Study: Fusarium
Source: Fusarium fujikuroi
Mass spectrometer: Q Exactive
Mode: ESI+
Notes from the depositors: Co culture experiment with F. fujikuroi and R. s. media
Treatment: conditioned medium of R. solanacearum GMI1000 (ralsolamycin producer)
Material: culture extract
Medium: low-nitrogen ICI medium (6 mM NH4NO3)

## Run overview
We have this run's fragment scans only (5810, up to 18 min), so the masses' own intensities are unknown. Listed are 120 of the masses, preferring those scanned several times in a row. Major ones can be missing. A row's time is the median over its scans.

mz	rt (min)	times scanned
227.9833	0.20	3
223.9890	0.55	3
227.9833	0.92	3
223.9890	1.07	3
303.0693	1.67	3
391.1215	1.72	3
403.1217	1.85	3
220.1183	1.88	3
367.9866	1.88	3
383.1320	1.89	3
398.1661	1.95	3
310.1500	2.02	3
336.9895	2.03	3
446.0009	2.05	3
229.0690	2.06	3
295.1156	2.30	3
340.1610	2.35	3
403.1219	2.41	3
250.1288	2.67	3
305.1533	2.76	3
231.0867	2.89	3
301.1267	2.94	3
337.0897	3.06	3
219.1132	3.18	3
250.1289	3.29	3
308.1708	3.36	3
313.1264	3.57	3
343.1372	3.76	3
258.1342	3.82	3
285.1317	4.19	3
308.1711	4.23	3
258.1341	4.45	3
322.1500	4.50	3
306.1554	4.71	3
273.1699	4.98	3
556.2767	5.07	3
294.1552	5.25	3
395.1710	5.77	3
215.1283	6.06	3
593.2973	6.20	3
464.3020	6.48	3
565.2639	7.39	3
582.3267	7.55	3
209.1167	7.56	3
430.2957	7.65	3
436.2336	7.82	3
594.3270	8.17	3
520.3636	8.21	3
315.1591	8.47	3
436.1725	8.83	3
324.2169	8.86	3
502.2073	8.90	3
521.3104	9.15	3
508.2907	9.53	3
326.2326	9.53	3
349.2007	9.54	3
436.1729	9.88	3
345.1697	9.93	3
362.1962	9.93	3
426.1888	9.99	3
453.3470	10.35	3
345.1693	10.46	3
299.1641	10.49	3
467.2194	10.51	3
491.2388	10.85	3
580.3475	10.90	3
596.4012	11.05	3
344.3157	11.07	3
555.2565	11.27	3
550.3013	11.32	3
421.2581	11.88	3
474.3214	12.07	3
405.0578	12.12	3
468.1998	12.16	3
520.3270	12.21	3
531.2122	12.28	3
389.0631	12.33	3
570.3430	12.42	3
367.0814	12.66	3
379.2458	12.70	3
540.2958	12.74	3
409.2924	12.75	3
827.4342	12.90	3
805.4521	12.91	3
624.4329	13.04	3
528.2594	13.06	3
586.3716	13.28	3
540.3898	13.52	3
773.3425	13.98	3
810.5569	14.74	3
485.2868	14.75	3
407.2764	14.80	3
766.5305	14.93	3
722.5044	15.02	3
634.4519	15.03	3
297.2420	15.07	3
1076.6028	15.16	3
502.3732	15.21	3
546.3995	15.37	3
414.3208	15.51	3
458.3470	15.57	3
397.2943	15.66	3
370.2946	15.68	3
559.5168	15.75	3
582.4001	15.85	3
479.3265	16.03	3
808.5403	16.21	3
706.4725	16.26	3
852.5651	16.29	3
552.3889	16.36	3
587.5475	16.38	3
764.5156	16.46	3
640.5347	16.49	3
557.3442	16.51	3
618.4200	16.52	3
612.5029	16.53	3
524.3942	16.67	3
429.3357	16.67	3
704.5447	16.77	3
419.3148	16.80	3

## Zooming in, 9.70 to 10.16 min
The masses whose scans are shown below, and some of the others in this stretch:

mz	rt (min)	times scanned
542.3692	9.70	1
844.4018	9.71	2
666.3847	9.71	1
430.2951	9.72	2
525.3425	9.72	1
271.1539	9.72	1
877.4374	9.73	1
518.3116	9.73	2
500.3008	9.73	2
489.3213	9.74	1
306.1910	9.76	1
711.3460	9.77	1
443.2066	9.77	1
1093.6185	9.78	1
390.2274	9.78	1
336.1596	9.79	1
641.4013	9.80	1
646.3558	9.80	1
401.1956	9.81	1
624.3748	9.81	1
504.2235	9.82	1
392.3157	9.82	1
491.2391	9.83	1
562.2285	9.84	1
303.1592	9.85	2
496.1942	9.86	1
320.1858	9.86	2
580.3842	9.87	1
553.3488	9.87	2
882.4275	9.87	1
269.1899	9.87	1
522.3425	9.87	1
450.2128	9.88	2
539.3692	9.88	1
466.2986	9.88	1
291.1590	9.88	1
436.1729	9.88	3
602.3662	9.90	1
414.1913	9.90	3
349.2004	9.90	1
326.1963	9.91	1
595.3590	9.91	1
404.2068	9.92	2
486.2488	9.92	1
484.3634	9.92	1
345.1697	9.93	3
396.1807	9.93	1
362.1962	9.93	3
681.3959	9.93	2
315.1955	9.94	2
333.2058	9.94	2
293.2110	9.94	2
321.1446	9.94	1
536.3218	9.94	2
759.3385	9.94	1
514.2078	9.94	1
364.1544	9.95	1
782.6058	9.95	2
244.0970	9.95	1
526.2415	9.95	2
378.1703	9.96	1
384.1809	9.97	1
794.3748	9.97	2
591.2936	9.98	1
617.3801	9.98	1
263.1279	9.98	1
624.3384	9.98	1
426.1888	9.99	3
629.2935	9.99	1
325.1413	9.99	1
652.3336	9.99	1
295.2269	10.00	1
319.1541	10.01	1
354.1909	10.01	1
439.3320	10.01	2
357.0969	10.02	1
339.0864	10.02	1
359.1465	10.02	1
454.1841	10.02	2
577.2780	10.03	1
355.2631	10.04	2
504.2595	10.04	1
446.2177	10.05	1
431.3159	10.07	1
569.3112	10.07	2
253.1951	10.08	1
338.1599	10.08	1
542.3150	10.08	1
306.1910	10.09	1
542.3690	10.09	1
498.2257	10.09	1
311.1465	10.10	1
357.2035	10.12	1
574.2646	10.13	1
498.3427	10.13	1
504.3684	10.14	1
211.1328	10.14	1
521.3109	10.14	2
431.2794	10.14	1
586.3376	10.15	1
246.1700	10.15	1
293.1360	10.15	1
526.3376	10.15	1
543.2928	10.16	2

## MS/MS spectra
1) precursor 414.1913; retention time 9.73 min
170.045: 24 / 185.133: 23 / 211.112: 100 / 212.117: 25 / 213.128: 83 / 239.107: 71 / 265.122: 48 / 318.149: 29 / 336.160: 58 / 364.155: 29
Likely formula C23H27NO6 ([M+H]+, ion C23H28NO6+).
Annotated peaks:
  m/z 364.155 C22H22NO4+
  m/z 336.160 C21H22NO3+ loss of C2H6O3
  m/z 318.149 C21H20NO2+
  m/z 265.122 C18H17O2+
  m/z 239.107 C16H15O2+
  m/z 213.128 C15H17O+
  m/z 211.112 C15H15O+
  m/z 185.133 C14H17+
  m/z 170.045 C7H8NO4+

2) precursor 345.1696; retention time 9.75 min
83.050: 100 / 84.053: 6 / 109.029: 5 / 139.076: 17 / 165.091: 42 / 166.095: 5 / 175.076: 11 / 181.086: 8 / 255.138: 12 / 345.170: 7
Composition C20H25O5+; not identified further.
Annotated peaks:
  m/z 345.170 C20H25O5+ (precursor)
  m/z 255.138 C17H19O2+ loss of C3H6O3
  m/z 181.086 C10H13O3+
  m/z 175.076 C11H11O2+
  m/z 165.091 C10H13O2+
  m/z 139.076 C8H11O2+
  m/z 109.029 C6H5O2+
  m/z 83.050 C5H7O+

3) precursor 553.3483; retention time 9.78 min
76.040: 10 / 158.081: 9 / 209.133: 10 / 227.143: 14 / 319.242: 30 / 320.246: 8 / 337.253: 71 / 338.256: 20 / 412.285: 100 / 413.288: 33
Best ion formula, uncertain: C29H49N2O8+.

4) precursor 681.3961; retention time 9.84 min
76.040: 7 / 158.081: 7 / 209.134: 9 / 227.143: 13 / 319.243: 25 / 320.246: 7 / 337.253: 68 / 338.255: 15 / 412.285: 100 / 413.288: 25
Low-mass fragments fit 76.040 C2H6NO2+. Tentative formulas, best first: C35H57N2O11+ 0.11.

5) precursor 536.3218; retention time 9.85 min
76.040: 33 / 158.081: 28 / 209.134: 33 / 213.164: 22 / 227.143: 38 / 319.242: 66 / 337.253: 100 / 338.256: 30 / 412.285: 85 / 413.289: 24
Low-mass fragments fit 76.040 C2H6NO2+.

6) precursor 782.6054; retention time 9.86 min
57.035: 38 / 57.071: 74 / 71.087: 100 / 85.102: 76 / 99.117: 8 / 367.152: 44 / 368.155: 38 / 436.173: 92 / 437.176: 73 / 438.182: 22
Best ion formula, uncertain: C45H85NO7P+. Class: Glycerophospholipids.
Annotated peaks:
  m/z 99.117 C7H15+
  m/z 85.102 C6H13+
  m/z 71.087 C5H11+
  m/z 57.071 C4H9+
  m/z 57.035 C3H5O+

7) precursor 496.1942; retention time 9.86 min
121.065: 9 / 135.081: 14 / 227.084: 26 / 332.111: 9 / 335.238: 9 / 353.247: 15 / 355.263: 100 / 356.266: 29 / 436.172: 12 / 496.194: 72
Likely formula C25H31NO8 ([M+Na]+, ion C25H31NNaO8+). Much of the strong signal is not assigned to this ion.

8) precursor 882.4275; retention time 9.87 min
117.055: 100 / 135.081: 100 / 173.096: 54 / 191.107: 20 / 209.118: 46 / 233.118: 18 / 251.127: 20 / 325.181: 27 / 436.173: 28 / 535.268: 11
Low-mass fragments fit 117.055 C5H9O3+.

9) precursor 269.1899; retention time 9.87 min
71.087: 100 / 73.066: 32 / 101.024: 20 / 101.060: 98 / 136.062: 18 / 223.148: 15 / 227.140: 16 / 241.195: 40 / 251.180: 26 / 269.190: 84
Best ion formula, uncertain: C19H25O+.
Annotated peaks:
  m/z 269.190 C19H25O+ (precursor)
  m/z 251.180 C19H23+ loss of H2O
  m/z 241.195 C18H25+ loss of CO
  m/z 223.148 C17H19+ loss of C2H6O
  m/z 73.066 C4H9O+
  m/z 71.087 C5H11+

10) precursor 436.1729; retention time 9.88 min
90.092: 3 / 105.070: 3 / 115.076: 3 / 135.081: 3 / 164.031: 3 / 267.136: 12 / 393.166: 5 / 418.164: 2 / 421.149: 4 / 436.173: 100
Likely formula C23H27NO6 ([M+Na]+, ion C23H27NNaO6+).
Annotated peaks:
  m/z 436.173 C23H27NNaO6+ (precursor)
  m/z 421.149 C22H24NNaO6+•
  m/z 418.164 C23H25NNaO5+ loss of H2O
  m/z 267.136 C16H20NaO2+
  m/z 164.031 C6H7NNaO3+
  m/z 115.076 C6H11O2+
  m/z 105.070 C8H9+
  m/z 90.092 C4H12NO+

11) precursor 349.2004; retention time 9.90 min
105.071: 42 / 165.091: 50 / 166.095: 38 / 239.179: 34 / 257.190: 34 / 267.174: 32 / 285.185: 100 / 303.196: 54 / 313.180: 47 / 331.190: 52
Composition C20H29O5+; not identified further.
Annotated peaks:
  m/z 331.190 C20H27O4+ loss of H2O
  m/z 313.180 C20H25O3+ loss of 2 H2O
  m/z 303.196 C19H27O3+ loss of CH2O2
  m/z 285.185 C19H25O2+ loss of CH2O2 + H2O
  m/z 267.174 C19H23O+
  m/z 257.190 C18H25O+ loss of C2H4O4
  m/z 239.179 C18H23+
  m/z 165.091 C10H13O2+
  m/z 105.071 C8H9+

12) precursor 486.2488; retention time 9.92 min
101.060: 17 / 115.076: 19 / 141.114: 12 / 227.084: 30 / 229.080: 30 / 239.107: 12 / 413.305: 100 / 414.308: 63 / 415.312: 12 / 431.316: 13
Best ion formula, uncertain: C27H36NO7+. Another ion of the same compound would help confirm this. Much of the strong signal is not assigned to this ion.

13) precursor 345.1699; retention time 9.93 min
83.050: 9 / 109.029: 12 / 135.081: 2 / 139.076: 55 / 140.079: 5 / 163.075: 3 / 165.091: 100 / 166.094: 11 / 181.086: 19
Composition C20H25O5+; not identified further.
Annotated peaks:
  m/z 181.086 C10H13O3+
  m/z 165.091 C10H13O2+
  m/z 139.076 C8H11O2+
  m/z 109.029 C6H5O2+
  m/z 83.050 C5H7O+

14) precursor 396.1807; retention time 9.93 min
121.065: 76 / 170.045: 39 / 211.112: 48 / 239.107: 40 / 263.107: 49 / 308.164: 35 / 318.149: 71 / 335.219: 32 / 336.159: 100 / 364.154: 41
Composition C23H26NO5+; not identified further.
Annotated peaks:
  m/z 364.154 C22H22NO4+ loss of CH4O
  m/z 336.159 C21H22NO3+ loss of C2H4O2
  m/z 318.149 C21H20NO2+ loss of C2H6O3
  m/z 308.164 C20H22NO2+ loss of C3H4O3
  m/z 263.107 C18H15O2+
  m/z 239.107 C16H15O2+
  m/z 211.112 C15H15O+
  m/z 170.045 C7H8NO4+

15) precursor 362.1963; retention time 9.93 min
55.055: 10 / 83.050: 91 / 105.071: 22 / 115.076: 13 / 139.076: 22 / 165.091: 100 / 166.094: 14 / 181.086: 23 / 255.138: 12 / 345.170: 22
Likely formula C20H24O5 ([M+NH4]+, ion C20H28NO5+).
Annotated peaks:
  m/z 345.170 C20H25O5+ loss of NH3
  m/z 255.138 C17H19O2+
  m/z 181.086 C10H13O3+
  m/z 165.091 C10H13O2+
  m/z 139.076 C8H11O2+
  m/z 115.076 C6H11O2+
  m/z 105.071 C8H9+
  m/z 83.050 C5H7O+
  m/z 55.055 C4H7+

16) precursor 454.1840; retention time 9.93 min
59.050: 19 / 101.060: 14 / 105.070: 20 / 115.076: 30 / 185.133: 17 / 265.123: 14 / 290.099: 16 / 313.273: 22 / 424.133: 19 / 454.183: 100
Best ion formula, uncertain: C23H29NNaO7+. Another ion of the same compound would help confirm this.
Annotated peaks:
  m/z 454.183 C23H29NNaO7+ (precursor)
  m/z 265.123 C18H17O2+
  m/z 185.133 C14H17+
  m/z 115.076 C6H11O2+
  m/z 105.070 C8H9+
  m/z 101.060 C5H9O2+
  m/z 59.050 C3H7O+

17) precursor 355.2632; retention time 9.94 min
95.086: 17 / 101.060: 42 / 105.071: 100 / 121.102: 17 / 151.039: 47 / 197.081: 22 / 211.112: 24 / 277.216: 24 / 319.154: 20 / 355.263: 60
Composition C24H35O2+; not identified further.
Annotated peaks:
  m/z 355.263 C24H35O2+ (precursor)
  m/z 277.216 C18H29O2+ loss of C6H6
  m/z 211.112 C15H15O+
  m/z 121.102 C9H13+
  m/z 105.071 C8H9+
  m/z 101.060 C5H9O2+
  m/z 95.086 C7H11+

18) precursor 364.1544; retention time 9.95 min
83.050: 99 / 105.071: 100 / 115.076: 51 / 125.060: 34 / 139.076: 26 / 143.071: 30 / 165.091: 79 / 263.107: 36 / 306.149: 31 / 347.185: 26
Best ion formula, uncertain: C22H22NO4+. This scan alone may not settle the call.
Annotated peaks:
  m/z 306.149 C20H20NO2+ loss of C2H2O2
  m/z 263.107 C18H15O2+
  m/z 165.091 C10H13O2+
  m/z 143.071 C7H11O3+
  m/z 139.076 C8H11O2+
  m/z 125.060 C7H9O2+
  m/z 115.076 C6H11O2+
  m/z 105.071 C8H9+
  m/z 83.050 C5H7O+

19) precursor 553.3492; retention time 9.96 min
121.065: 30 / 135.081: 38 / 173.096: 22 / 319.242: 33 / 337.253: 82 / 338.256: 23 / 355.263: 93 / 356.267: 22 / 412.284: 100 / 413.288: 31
Best ion formula, uncertain: C29H49N2O8+.
Annotated peaks:
  m/z 412.284 C26H38NO3+
  m/z 355.263 C24H35O2+
  m/z 173.096 C12H13O+

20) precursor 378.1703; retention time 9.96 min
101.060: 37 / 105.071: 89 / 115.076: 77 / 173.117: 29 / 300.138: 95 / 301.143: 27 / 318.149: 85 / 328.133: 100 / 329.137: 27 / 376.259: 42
Best ion formula, uncertain: C23H24NO4+. May be an in-source fragment.
Annotated peaks:
  m/z 328.133 C22H18NO2+
  m/z 318.149 C21H20NO2+ loss of C2H4O2
  m/z 300.138 C21H18NO+ loss of C2H6O3
  m/z 173.117 C9H17O3+
  m/z 115.076 C6H11O2+
  m/z 105.071 C8H9+
  m/z 101.060 C5H9O2+

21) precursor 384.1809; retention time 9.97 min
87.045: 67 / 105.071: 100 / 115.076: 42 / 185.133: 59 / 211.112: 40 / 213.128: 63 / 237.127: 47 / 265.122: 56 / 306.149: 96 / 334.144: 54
Likely formula C22H25NO5 ([M+H]+, ion C22H26NO5+).
Annotated peaks:
  m/z 334.144 C21H20NO3+
  m/z 306.149 C20H20NO2+ loss of C2H6O3
  m/z 265.122 C18H17O2+
  m/z 237.127 C17H17O+
  m/z 213.128 C15H17O+
  m/z 211.112 C15H15O+
  m/z 185.133 C14H17+
  m/z 115.076 C6H11O2+
  m/z 105.071 C8H9+
  m/z 87.045 C4H7O2+

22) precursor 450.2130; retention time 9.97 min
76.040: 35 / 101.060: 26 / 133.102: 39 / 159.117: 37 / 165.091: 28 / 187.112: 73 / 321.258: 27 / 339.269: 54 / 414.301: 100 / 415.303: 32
Best ion formula, uncertain: C23H32NO8+. This scan alone may not settle the call.
Annotated peaks:
  m/z 187.112 C13H15O+
  m/z 165.091 C10H13O2+
  m/z 159.117 C12H15+
  m/z 133.102 C10H13+
  m/z 101.060 C5H9O2+

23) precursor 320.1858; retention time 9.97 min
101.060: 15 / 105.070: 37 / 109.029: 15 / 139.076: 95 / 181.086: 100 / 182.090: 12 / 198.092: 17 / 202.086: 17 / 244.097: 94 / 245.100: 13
Best ion formula, uncertain: C18H26NO4+. Another ion of the same compound would help confirm this.
Annotated peaks:
  m/z 202.086 C12H12NO2+
  m/z 181.086 C10H13O3+
  m/z 139.076 C8H11O2+
  m/z 109.029 C6H5O2+
  m/z 105.070 C8H9+
  m/z 101.060 C5H9O2+

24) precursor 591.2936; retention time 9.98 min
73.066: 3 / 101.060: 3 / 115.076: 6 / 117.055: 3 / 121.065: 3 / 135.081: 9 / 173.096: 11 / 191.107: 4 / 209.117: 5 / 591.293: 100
Low-mass fragments fit 117.055 C5H9O3+, 115.076 C6H11O2+, 101.060 C5H9O2+, 73.066 C4H9O+.

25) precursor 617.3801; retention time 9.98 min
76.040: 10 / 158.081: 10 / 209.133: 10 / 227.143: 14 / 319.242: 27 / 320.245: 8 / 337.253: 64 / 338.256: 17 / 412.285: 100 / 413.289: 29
Low-mass fragments fit 76.040 C2H6NO2+. Tentative formulas, best first: C34H53N2O8+ 0.15. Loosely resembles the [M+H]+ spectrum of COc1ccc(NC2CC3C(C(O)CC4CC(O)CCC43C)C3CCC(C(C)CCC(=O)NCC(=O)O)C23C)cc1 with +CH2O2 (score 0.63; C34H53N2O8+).

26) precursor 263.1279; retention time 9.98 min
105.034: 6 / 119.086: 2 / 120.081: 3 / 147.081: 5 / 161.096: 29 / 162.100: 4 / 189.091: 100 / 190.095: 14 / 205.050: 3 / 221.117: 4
Composition C15H19O4+; not identified further.
Annotated peaks:
  m/z 221.117 C13H17O3+ loss of C2H2O
  m/z 189.091 C12H13O2+ loss of C3H6O2
  m/z 161.096 C11H13O+
  m/z 147.081 C10H11O+
  m/z 105.034 C7H5O+

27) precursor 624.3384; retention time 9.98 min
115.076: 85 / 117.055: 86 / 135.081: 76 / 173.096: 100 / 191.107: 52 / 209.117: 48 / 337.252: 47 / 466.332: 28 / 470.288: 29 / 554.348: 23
Low-mass fragments fit 117.055 C5H9O3+, 115.076 C6H11O2+. Tentative formulas, best first: C32H50NO11+ 0.47.

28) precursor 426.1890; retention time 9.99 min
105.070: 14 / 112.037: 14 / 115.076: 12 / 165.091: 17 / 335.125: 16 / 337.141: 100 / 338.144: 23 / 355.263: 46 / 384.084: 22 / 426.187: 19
Likely formula C22H29NO6 ([M+Na]+, ion C22H29NNaO6+).
Annotated peaks:
  m/z 426.187 C22H29NNaO6+ (precursor)
  m/z 337.141 C19H22NaO4+ loss of C3H7NO2
  m/z 335.125 C19H20NaO4+ loss of C3H9NO2
  m/z 165.091 C10H13O2+
  m/z 115.076 C6H11O2+
  m/z 112.037 C3H7NNaO2+
  m/z 105.070 C8H9+

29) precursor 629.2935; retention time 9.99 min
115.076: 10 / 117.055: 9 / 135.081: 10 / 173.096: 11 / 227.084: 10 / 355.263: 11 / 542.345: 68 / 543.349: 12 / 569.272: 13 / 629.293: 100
Low-mass fragments fit 117.055 C5H9O3+, 115.076 C6H11O2+.

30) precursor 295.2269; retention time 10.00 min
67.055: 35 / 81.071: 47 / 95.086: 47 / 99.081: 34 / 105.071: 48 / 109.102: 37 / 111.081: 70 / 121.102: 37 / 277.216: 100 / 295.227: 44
Composition C18H31O3+; not identified further.
Annotated peaks:
  m/z 295.227 C18H31O3+ (precursor)
  m/z 277.216 C18H29O2+ loss of H2O
  m/z 121.102 C9H13+
  m/z 111.081 C7H11O+
  m/z 109.102 C8H13+
  m/z 105.071 C8H9+
  m/z 99.081 C6H11O+
  m/z 95.086 C7H11+
  m/z 81.071 C6H9+
  m/z 67.055 C5H7+

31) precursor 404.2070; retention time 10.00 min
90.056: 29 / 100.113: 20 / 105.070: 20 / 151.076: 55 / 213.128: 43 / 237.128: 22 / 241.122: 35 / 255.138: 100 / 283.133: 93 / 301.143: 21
Comes out with scan 28, and together they fit one molecule, C22H29NO6, as [M+Na]+ there and [M+H]+ here. The ion is then C22H30NO6+.
Annotated peaks:
  m/z 301.143 C18H21O4+
  m/z 283.133 C18H19O3+
  m/z 255.138 C17H19O2+
  m/z 241.122 C16H17O2+
  m/z 237.128 C17H17O+
  m/z 213.128 C15H17O+
  m/z 151.076 C9H11O2+
  m/z 105.070 C8H9+
  m/z 100.113 C6H14N+
  m/z 90.056 C3H8NO2+

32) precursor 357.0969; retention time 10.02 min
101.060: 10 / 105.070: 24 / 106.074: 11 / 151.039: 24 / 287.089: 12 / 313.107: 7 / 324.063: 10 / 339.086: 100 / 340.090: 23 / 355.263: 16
Likely formula C19H16O7 ([M+H]+, ion C19H17O7+).
Annotated peaks:
  m/z 339.086 C19H15O6+ loss of H2O
  m/z 313.107 C18H17O5+ loss of CO2
  m/z 151.039 C8H7O3+
  m/z 105.070 C8H9+
  m/z 101.060 C5H9O2+

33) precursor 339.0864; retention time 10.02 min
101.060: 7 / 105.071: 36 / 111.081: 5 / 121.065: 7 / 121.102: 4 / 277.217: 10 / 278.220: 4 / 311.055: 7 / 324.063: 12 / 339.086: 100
Appears at about the same time as scan 32, and together they fit one molecule, C19H16O7, as [M+H]+ there and [M+H-H2O]+ here. The ion is then C19H15O6+.
Annotated peaks:
  m/z 339.086 C19H15O6+ (precursor)
  m/z 324.063 C18H12O6+•
  m/z 311.055 C17H11O6+ loss of C2H4
  m/z 105.071 C8H9+

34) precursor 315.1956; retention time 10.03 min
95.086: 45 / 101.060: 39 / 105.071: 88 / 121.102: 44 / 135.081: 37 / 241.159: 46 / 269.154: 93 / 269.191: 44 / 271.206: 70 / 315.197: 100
Composition C20H27O3+; not identified further.
Annotated peaks:
  m/z 315.197 C20H27O3+ (precursor)
  m/z 271.206 C19H27O+ loss of CO2
  m/z 269.191 C19H25O+ loss of CH2O2
  m/z 269.154 C18H21O2+ loss of C2H6O
  m/z 241.159 C17H21O+ loss of C3H6O2
  m/z 121.102 C9H13+
  m/z 105.071 C8H9+
  m/z 101.060 C5H9O2+
  m/z 95.086 C7H11+

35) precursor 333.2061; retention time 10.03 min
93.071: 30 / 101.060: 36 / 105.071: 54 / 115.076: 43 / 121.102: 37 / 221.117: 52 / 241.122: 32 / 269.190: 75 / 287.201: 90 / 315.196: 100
Precursor ion composition C20H29O4+; no structure assigned.
Annotated peaks:
  m/z 315.196 C20H27O3+ loss of H2O
  m/z 287.201 C19H27O2+ loss of CH2O2
  m/z 269.190 C19H25O+ loss of CH2O2 + H2O
  m/z 221.117 C13H17O3+
  m/z 121.102 C9H13+
  m/z 115.076 C6H11O2+
  m/z 105.071 C8H9+
  m/z 101.060 C5H9O2+
  m/z 93.071 C7H9+

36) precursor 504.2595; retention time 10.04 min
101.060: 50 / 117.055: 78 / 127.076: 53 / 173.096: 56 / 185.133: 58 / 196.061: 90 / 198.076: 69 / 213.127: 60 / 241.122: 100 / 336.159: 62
Likely formula C27H37NO8 ([M+H]+, ion C27H38NO8+).
Annotated peaks:
  m/z 336.159 C18H24O6+•
  m/z 241.122 C16H17O2+
  m/z 213.127 C15H17O+
  m/z 198.076 C9H12NO4+
  m/z 196.061 C9H10NO4+
  m/z 185.133 C14H17+
  m/z 173.096 C12H13O+
  m/z 127.076 C7H11O2+
  m/z 117.055 C5H9O3+
  m/z 101.060 C5H9O2+

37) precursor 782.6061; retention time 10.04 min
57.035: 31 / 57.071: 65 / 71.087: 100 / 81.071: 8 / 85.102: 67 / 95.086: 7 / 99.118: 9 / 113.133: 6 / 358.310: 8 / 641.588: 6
Best ion formula, uncertain: C45H85NO7P+.
Annotated peaks:
  m/z 641.588 C43H77O3+
  m/z 358.310 C24H40NO+
  m/z 113.133 C8H17+
  m/z 99.118 C7H15+
  m/z 95.086 C7H11+
  m/z 85.102 C6H13+
  m/z 81.071 C6H9+
  m/z 71.087 C5H11+
  m/z 57.071 C4H9+
  m/z 57.035 C3H5O+

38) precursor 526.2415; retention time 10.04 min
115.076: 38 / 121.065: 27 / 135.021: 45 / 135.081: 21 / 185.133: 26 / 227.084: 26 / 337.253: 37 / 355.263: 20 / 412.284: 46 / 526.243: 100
Likely formula C27H37NO8 ([M+Na]+, ion C27H37NNaO8+). Another ion of the same compound would help confirm this.
Annotated peaks:
  m/z 526.243 C27H37NNaO8+ (precursor)
  m/z 185.133 C14H17+
  m/z 115.076 C6H11O2+

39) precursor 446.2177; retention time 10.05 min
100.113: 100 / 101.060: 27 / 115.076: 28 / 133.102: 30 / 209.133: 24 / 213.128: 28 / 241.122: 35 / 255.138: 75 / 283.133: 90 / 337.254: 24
Best ion formula, uncertain: C24H32NO7+. This scan alone may not settle the call.
Annotated peaks:
  m/z 283.133 C18H19O3+
  m/z 255.138 C17H19O2+
  m/z 241.122 C16H17O2+
  m/z 213.128 C15H17O+
  m/z 209.133 C16H17+
  m/z 133.102 C10H13+
  m/z 115.076 C6H11O2+
  m/z 101.060 C5H9O2+
  m/z 100.113 C6H14N+

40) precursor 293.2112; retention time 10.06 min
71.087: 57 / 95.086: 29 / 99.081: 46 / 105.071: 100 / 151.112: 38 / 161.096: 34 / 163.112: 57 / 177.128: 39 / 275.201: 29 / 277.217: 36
Composition C18H29O3+; not identified further.
Annotated peaks:
  m/z 275.201 C18H27O2+ loss of H2O
  m/z 177.128 C12H17O+
  m/z 163.112 C11H15O+
  m/z 161.096 C11H13O+
  m/z 151.112 C10H15O+
  m/z 105.071 C8H9+
  m/z 99.081 C6H11O+
  m/z 95.086 C7H11+
  m/z 71.087 C5H11+

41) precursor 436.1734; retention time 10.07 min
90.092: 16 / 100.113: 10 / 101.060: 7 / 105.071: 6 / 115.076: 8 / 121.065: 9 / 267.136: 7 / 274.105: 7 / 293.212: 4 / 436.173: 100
Likely formula C23H27NO6 ([M+Na]+, ion C23H27NNaO6+).
Annotated peaks:
  m/z 436.173 C23H27NNaO6+ (precursor)
  m/z 274.105 C13H17NNaO4+
  m/z 267.136 C16H20NaO2+
  m/z 115.076 C6H11O2+
  m/z 105.071 C8H9+
  m/z 101.060 C5H9O2+
  m/z 100.113 C6H14N+
  m/z 90.092 C4H12NO+

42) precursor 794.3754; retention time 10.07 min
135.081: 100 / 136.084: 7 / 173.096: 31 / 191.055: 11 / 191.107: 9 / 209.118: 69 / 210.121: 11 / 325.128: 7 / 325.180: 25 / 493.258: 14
No annotation.

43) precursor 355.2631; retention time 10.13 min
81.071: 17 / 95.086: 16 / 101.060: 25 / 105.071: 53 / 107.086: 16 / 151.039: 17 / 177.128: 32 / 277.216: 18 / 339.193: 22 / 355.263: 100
Composition C24H35O2+; not identified further.
Annotated peaks:
  m/z 355.263 C24H35O2+ (precursor)
  m/z 277.216 C18H29O2+ loss of C6H6
  m/z 177.128 C12H17O+
  m/z 107.086 C8H11+
  m/z 105.071 C8H9+
  m/z 101.060 C5H9O2+
  m/z 95.086 C7H11+
  m/z 81.071 C6H9+

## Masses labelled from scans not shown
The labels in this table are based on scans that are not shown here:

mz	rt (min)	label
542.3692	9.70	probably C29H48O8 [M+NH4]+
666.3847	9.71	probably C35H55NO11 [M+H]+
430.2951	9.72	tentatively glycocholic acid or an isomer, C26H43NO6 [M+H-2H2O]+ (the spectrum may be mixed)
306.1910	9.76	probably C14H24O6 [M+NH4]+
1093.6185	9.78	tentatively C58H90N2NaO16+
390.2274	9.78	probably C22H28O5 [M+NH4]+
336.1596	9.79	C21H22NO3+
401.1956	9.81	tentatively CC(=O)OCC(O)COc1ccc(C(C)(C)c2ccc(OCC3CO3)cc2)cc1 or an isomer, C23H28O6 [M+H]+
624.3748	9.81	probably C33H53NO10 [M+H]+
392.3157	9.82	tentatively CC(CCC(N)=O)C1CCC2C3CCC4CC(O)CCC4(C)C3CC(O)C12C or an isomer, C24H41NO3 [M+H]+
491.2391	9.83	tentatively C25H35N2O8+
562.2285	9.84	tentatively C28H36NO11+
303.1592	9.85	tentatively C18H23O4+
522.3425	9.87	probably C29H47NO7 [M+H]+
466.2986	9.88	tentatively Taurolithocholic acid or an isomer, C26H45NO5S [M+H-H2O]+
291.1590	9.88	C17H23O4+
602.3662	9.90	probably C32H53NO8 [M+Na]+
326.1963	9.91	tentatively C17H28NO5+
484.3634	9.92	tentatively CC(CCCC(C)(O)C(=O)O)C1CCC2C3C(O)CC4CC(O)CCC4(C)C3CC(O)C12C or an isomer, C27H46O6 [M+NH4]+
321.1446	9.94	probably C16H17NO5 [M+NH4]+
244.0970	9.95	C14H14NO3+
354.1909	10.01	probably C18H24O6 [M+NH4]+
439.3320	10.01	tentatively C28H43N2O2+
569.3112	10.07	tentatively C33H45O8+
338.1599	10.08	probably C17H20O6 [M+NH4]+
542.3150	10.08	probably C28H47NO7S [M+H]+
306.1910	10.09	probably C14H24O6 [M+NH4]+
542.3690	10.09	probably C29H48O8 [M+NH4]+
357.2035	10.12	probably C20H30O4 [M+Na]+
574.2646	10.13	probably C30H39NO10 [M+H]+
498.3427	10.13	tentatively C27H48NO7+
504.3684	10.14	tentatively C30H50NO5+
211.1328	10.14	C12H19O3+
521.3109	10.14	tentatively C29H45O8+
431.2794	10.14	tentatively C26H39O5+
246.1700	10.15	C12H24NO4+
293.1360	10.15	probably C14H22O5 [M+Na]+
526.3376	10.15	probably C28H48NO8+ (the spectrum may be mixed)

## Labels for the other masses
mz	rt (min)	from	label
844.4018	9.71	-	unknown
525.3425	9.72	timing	probably [M+H]+ of the molecule that gives 542.3692 (C29H48O8)
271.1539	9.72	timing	probably [M+H-H2O]+ of the molecule that gives 306.1910 (C14H24O6)
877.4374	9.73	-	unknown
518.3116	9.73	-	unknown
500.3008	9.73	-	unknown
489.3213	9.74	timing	probably [M+H-2H2O]+ of the molecule that gives 542.3692 (C29H48O8)
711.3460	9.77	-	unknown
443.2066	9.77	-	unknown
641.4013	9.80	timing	probably [M+NH4]+ of the molecule that gives 624.3748 (C33H53NO10)
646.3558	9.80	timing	probably [M+Na]+ of the molecule that gives 624.3748 (C33H53NO10)
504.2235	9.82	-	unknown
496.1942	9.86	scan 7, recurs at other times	probably C25H31NO8 [M+Na]+ (the spectrum may be mixed) (perhaps background, or a peak's tail)
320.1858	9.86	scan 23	tentatively C18H26NO4+
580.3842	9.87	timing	probably [M+H]+ of the molecule that gives 602.3662 (C32H53NO8)
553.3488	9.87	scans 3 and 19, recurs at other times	tentatively C29H49N2O8+ (perhaps background, or a peak's tail)
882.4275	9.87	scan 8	unknown
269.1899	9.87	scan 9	tentatively C19H25O+
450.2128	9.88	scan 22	tentatively C23H32NO8+
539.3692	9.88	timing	probably [M+NH4]+ of the molecule that gives 522.3425 (C29H47NO7)
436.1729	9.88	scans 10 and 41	probably C23H27NO6 [M+Na]+
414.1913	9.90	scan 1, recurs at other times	probably C23H27NO6 [M+H]+ (perhaps background, or a peak's tail)
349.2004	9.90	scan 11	C20H29O5+
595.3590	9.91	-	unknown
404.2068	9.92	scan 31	probably C22H29NO6 [M+H]+
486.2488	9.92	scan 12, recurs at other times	tentatively C27H36NO7+ (the spectrum may be mixed) (perhaps background, or a peak's tail)
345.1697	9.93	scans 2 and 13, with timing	probably [M+H]+ of the molecule that gives 362.1962 (C20H24O5)
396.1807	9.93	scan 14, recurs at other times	C23H26NO5+ (perhaps background, or a peak's tail)
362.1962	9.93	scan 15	probably C20H24O5 [M+NH4]+
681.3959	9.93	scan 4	unknown
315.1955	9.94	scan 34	C20H27O3+
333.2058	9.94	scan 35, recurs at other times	C20H29O4+ (perhaps background, or a peak's tail)
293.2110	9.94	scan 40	C18H29O3+
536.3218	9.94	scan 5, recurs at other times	unknown (perhaps background, or a peak's tail)
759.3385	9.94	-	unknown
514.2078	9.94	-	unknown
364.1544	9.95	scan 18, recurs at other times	tentatively C22H22NO4+ (perhaps background, or a peak's tail)
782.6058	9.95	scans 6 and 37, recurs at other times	tentatively C45H85NO7P+ (perhaps background, or a peak's tail)
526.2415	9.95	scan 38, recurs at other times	probably C27H37NO8 [M+Na]+ (perhaps background, or a peak's tail)
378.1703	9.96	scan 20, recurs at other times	tentatively C23H24NO4+ (perhaps background, or a peak's tail)
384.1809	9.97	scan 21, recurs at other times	probably C22H25NO5 [M+H]+ (perhaps background, or a peak's tail)
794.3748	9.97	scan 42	unknown
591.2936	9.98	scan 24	unknown
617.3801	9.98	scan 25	unknown
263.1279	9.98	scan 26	C15H19O4+
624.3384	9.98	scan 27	unknown
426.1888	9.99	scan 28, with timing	probably [M+Na]+ of the molecule that gives 404.2068 (C22H29NO6)
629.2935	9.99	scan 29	unknown
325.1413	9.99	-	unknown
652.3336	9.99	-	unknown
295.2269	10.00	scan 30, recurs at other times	C18H31O3+ (perhaps background, or a peak's tail)
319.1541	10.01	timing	probably [M+H-H2O]+ of the molecule that gives 354.1909 (C18H24O6)
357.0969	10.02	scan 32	probably C19H16O7 [M+H]+
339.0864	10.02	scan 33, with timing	probably [M+H-H2O]+ of the molecule that gives 357.0969 (C19H16O7)
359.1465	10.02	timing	probably [M+Na]+ of the molecule that gives 354.1909 (C18H24O6)
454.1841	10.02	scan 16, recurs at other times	tentatively C23H29NNaO7+ (perhaps background, or a peak's tail)
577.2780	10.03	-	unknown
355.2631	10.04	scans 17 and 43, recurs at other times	C24H35O2+ (perhaps background, or a peak's tail)
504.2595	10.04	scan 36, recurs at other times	probably C27H37NO8 [M+H]+ (perhaps background, or a peak's tail)
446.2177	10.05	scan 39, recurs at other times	tentatively C24H32NO7+ (perhaps background, or a peak's tail)
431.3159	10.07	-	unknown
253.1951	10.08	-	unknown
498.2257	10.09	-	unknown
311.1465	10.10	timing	probably [M+Na]+ of the molecule that gives 306.1910 (C14H24O6)
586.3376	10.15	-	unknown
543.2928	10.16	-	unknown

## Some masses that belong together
- At 9.70 min, 3 masses probably come from one molecule, C29H48O8: 542.3692 [M+NH4]+, 525.3425 [M+H]+ and 489.3213 [M+H-2H2O]+.
- At 9.76 min, 2 masses probably come from one molecule, C14H24O6: 306.1910 [M+NH4]+ and 271.1539 [M+H-H2O]+.
- At 9.81 min, 3 masses probably come from one molecule, C33H53NO10: 624.3748 [M+H]+, 646.3558 [M+Na]+ and 641.4013 [M+NH4]+.
- At 9.87 min, 2 masses probably come from one molecule, C29H47NO7: 522.3425 [M+H]+ and 539.3692 [M+NH4]+.
- At 9.90 min, 2 masses probably come from one molecule, C32H53NO8: 602.3662 [M+Na]+ and 580.3842 [M+H]+.
- At 9.92 min, 2 masses probably come from one molecule, C22H29NO6: 404.2068 [M+H]+ and 426.1888 [M+Na]+.
- At 9.93 min, 2 masses probably come from one molecule, C20H24O5: 362.1962 [M+NH4]+ and 345.1697 [M+H]+.
- At 10.01 min, 3 masses probably come from one molecule, C18H24O6: 354.1909 [M+NH4]+, 359.1465 [M+Na]+ and 319.1541 [M+H-H2O]+.
- At 10.02 min, 2 masses probably come from one molecule, C19H16O7: 357.0969 [M+H]+ and 339.0864 [M+H-H2O]+.
- At 10.09 min, 2 masses probably come from one molecule, C14H24O6: 306.1910 [M+NH4]+ and 311.1465 [M+Na]+.